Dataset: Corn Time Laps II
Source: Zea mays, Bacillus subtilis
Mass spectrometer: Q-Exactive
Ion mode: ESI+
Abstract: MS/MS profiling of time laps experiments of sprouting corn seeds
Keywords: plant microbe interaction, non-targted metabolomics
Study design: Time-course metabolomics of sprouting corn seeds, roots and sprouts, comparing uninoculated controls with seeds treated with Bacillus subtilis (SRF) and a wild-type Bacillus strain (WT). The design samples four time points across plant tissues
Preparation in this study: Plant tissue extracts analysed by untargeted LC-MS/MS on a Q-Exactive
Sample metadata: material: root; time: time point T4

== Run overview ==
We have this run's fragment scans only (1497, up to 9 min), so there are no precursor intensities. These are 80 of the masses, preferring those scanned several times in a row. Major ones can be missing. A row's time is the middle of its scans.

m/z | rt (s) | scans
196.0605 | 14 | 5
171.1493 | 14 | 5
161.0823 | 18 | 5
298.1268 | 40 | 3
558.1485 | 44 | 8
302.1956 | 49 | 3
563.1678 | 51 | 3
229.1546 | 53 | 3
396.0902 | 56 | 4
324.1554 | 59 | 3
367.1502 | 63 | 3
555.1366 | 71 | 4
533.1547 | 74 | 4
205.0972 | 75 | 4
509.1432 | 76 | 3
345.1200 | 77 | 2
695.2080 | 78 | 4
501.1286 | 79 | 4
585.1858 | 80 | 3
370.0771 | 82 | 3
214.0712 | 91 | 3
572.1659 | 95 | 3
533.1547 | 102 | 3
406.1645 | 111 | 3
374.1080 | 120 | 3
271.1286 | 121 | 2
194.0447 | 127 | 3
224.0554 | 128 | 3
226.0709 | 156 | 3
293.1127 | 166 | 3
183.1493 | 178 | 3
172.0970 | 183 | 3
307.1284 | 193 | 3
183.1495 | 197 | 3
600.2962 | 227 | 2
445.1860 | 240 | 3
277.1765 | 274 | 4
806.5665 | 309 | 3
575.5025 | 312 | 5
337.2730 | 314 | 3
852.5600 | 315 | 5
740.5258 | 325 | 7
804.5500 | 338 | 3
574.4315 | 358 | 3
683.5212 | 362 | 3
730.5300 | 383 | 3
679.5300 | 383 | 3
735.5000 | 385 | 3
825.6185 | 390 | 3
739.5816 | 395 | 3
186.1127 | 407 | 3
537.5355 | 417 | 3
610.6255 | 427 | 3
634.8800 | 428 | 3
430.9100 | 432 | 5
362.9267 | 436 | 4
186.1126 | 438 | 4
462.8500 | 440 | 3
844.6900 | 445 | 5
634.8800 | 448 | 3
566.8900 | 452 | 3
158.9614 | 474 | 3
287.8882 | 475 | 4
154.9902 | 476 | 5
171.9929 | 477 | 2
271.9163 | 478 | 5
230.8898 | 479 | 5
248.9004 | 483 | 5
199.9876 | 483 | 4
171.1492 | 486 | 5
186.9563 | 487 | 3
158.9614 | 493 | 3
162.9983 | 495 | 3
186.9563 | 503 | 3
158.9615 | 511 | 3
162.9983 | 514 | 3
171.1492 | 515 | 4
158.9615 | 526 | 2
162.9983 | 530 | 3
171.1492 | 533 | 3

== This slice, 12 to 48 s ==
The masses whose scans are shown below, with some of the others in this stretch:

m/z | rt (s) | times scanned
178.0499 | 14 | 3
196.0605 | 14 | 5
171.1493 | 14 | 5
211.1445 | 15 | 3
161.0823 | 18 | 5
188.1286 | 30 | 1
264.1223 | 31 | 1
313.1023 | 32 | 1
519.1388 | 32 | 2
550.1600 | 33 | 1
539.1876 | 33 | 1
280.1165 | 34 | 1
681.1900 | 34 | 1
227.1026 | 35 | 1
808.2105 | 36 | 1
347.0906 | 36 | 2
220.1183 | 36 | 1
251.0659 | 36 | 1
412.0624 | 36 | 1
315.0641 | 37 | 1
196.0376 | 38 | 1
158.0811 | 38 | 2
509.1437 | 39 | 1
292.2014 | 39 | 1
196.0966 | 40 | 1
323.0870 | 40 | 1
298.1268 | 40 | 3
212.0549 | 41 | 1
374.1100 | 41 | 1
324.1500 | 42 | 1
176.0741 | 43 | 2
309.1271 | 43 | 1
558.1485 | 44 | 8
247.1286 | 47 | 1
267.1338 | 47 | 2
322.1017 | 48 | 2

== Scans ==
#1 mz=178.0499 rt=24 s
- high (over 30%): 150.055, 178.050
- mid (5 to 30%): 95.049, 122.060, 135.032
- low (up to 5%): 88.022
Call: Fragments: 150.055 C8H8NO2+, 122.060 C7H8NO+, 95.049 C6H7O+. Composition C9H8NO3+; not identified further. (p = 1.00)

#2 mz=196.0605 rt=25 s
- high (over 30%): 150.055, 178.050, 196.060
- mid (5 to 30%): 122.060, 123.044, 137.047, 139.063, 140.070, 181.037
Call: Fragment formulas: 178.050 C9H8NO3+, 150.055 C8H8NO2+. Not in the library, but it fragments like DIBOA (O=C1C(O)Oc2ccccc2N1O) offset by +14.0157 = +CH2. 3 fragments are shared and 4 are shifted. So [M+H]+ of C9H9NO4. Probably one more CH2 (methylated form or homolog); the site is not known. The scaffold is a hypothesis.

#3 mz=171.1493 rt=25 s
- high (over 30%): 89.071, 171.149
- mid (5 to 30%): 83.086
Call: Peaks explained: 89.071 C3H9N2O+, 83.086 C6H11+. Ion C9H19N2O+, likely [M+H]+ of C9H18N2O; structure open. (p = 0.92)

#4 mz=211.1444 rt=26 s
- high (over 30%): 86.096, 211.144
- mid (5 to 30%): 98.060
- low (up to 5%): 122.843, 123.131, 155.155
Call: Ion C11H19N2O2+, likely [M+H]+ of C11H18N2O2; structure open. (p = 0.89)

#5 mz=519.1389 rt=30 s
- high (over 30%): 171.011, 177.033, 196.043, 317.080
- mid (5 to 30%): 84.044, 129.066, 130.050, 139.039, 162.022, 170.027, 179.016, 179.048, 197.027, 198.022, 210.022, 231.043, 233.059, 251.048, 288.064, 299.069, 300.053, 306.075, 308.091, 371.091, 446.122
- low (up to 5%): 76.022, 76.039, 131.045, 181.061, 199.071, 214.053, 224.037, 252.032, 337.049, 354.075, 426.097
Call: Fragments: 317.080 C12H17N2O6S+, 196.043 C9H10NO2S+, 171.011 C7H7O3S+. Ion C19H27N4O11S+, likely [M+H]+ of C19H26N4O11S; structure open. (p = 0.81)

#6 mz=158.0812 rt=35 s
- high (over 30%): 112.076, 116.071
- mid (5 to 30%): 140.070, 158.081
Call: Peaks explained: 140.070 C7H10NO2+, 116.071 C5H10NO2+, 112.076 C6H10NO+. Composition C7H12NO3+; not identified further. (p = 1.00)

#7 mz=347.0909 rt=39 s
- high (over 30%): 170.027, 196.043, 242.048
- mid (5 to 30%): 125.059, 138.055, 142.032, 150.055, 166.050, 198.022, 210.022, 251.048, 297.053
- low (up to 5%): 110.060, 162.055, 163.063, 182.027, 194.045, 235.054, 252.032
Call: Peaks explained: 242.048 C10H12NO4S+, 210.022 C9H8NO3S+, 198.022 C8H8NO3S+, 196.043 C9H10NO2S+, 170.027 C7H8NO2S+, 166.050 C8H8NO3+. Ion C13H19N2O7S+, likely [M+H]+ of C13H18N2O7S; structure open. (p = 0.86)

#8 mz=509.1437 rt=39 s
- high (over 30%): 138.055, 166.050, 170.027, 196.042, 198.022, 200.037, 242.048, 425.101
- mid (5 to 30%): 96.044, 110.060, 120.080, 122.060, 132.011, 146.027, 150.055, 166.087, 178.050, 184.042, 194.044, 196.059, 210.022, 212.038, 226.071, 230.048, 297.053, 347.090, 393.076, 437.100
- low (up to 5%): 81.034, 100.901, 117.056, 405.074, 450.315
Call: Losses from the precursor: C6H10O5 to 347.090. Fragments with one fitting formula: 120.080 C8H10N+, 110.060 C6H8NO+. Ranked ion formulas (unconfirmed): C19H29N2O12S+ 0.10.

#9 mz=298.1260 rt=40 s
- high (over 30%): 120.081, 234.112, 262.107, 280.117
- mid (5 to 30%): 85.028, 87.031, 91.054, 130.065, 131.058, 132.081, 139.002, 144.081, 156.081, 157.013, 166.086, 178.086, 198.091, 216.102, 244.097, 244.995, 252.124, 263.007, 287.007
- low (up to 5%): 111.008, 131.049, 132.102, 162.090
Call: Assigned product ions: 280.117 C14H18NO5+, 234.112 C13H16NO3+. Ion C14H20NO6+, likely [M+H]+ of C14H19NO6; structure open. (p = 0.97).
Candidates for C14H19NO6 [M+H]+, with the chance of each:
  24% O=C(O)C(Cc1ccccc1)NCC1(O)OCC(O)C1O
  19% O=C(O)C(Cc1ccccc1)NCC(=O)C(O)C(O)CO
  57% something else

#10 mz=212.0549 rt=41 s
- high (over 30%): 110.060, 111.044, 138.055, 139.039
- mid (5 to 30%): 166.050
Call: Losses from the precursor: CH2O2 to 166.050, C2H2O3 to 138.055. Peaks explained: 139.039 C7H7O3+, 138.055 C7H8NO2+, 111.044 C6H7O2+, 110.060 C6H8NO+. Likely DIMBOA, COc1ccc2c(c1)OC(O)C(=O)N2O (C9H9NO5, [M+H]+). (p = 0.74).
Candidates for C9H9NO5 [M+H]+, with the chance of each:
  74% DIMBOA, COc1ccc2c(c1)OC(O)C(=O)N2O
  3% 2,5-dihydroxy-7-methoxy-4H-1,4-benzoxazin-3-one, COc1cc(O)c2c(c1)OC(O)C(=O)N2
  23% something else

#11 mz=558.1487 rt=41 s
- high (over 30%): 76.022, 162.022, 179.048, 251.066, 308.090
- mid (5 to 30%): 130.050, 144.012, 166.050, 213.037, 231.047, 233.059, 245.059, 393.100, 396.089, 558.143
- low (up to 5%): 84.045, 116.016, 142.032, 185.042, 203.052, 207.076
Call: Fragment formulas: 251.066 C11H11N2O5+, 166.050 C8H8NO3+, 162.022 C5H8NO3S+, 76.022 C2H6NS+. Ion formula probably C21H28N5O11S+. (p = 0.56)

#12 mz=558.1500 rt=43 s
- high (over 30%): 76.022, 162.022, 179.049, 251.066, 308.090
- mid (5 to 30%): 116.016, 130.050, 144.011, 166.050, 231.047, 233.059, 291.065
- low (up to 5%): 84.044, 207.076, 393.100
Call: Fragment formulas: 251.066 C11H11N2O5+, 166.050 C8H8NO3+, 162.022 C5H8NO3S+, 76.022 C2H6NS+. Ion formula probably C21H28N5O11S+. (p = 0.56)

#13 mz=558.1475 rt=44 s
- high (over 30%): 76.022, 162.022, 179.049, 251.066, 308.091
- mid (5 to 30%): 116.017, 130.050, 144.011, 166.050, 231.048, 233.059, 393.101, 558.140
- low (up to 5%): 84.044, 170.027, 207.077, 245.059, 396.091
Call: Fragment formulas: 251.066 C11H11N2O5+, 231.048 C13H11O2S+, 166.050 C8H8NO3+, 162.022 C5H8NO3S+, 130.050 C5H8NO3+, 76.022 C2H6NS+. Ion formula probably C21H28N5O11S+. (p = 0.56)

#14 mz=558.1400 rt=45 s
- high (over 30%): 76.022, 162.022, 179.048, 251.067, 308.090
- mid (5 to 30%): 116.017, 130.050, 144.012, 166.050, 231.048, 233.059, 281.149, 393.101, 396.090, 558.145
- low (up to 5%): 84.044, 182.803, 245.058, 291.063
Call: Ion formula probably C21H29NNaO15+. This scan alone may not settle the call. (p = 0.71)

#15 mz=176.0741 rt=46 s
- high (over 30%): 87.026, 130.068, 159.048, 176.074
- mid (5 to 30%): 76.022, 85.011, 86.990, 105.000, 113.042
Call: Assigned ions: 159.048 C7H11O2S+, 130.068 C6H12NS+, 87.026 C4H7S+. Ion C7H14NO2S+, likely [M+H]+ of C7H13NO2S; structure open. (p = 0.98). Class: Carboxylic acids and derivatives.
Candidates for C7H13NO2S [M+H]+, with the chance of each:
  23% 2-propyl-1,3-thiazolidine-4-carboxylic acid, CCCC1NC(C(=O)O)CS1
  7% 2-propan-2-yl-1,3-thiazolidine-4-carboxylic acid, CC(C)C1NC(C(=O)O)CS1
  5% 5,6-dimethylthiomorpholine-3-carboxylic acid, CC1NC(C(=O)O)CSC1C
  65% something else

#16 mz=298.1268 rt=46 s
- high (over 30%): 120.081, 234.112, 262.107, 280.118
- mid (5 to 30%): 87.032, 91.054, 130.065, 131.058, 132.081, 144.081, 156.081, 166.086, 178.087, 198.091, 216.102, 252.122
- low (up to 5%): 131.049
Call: Fragments: 280.118 C14H18NO5+, 262.107 C14H16NO4+, 234.112 C13H16NO3+, 120.081 C8H10N+. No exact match. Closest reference: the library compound, O=CC(NC(Cc1ccccc1)C(=O)O)C(O)C(O)C(O)CO ([M+H]+ 328.1391), shifted by -30.0106 (-CH2O). (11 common, 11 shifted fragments) Likely C14H19NO6, observed as [M+H]+. Treat the relationship as a lead only.

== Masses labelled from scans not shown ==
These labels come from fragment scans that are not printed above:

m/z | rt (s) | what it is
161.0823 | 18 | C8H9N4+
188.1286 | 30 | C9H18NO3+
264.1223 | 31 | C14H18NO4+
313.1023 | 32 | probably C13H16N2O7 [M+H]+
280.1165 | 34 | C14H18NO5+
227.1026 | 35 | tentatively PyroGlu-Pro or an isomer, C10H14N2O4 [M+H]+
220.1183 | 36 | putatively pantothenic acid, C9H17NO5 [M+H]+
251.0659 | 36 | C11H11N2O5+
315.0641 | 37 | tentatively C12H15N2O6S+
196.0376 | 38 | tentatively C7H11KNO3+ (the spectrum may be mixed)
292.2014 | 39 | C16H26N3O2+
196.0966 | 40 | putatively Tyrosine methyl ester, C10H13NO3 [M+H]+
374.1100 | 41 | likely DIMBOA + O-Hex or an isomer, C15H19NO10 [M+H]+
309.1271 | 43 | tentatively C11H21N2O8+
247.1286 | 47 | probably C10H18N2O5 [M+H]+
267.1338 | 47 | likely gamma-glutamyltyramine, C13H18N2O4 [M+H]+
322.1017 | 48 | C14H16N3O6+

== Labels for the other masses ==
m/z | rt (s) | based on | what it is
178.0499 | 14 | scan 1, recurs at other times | C9H8NO3+ (perhaps background, or a peak's tail)
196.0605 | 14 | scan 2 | probably C9H9NO4 [M+H]+
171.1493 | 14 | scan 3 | probably C9H18N2O [M+H]+
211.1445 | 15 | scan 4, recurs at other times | probably C11H18N2O2 [M+H]+ (perhaps background, or a peak's tail)
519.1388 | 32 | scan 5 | probably C19H26N4O11S [M+H]+
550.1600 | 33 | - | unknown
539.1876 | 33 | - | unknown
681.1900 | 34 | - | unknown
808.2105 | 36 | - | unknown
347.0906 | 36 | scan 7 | probably C13H18N2O7S [M+H]+
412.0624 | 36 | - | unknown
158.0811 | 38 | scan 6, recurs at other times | C7H12NO3+ (perhaps background, or a peak's tail)
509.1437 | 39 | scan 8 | unknown
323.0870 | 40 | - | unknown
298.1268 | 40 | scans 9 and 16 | probably C14H19NO6 [M+H]+
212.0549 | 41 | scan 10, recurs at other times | likely DIMBOA, C9H9NO5 [M+H]+ (perhaps background, or a peak's tail)
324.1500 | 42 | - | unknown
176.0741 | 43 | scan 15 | probably C7H13NO2S [M+H]+
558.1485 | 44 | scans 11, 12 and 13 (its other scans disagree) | tentatively C21H28N5O11S+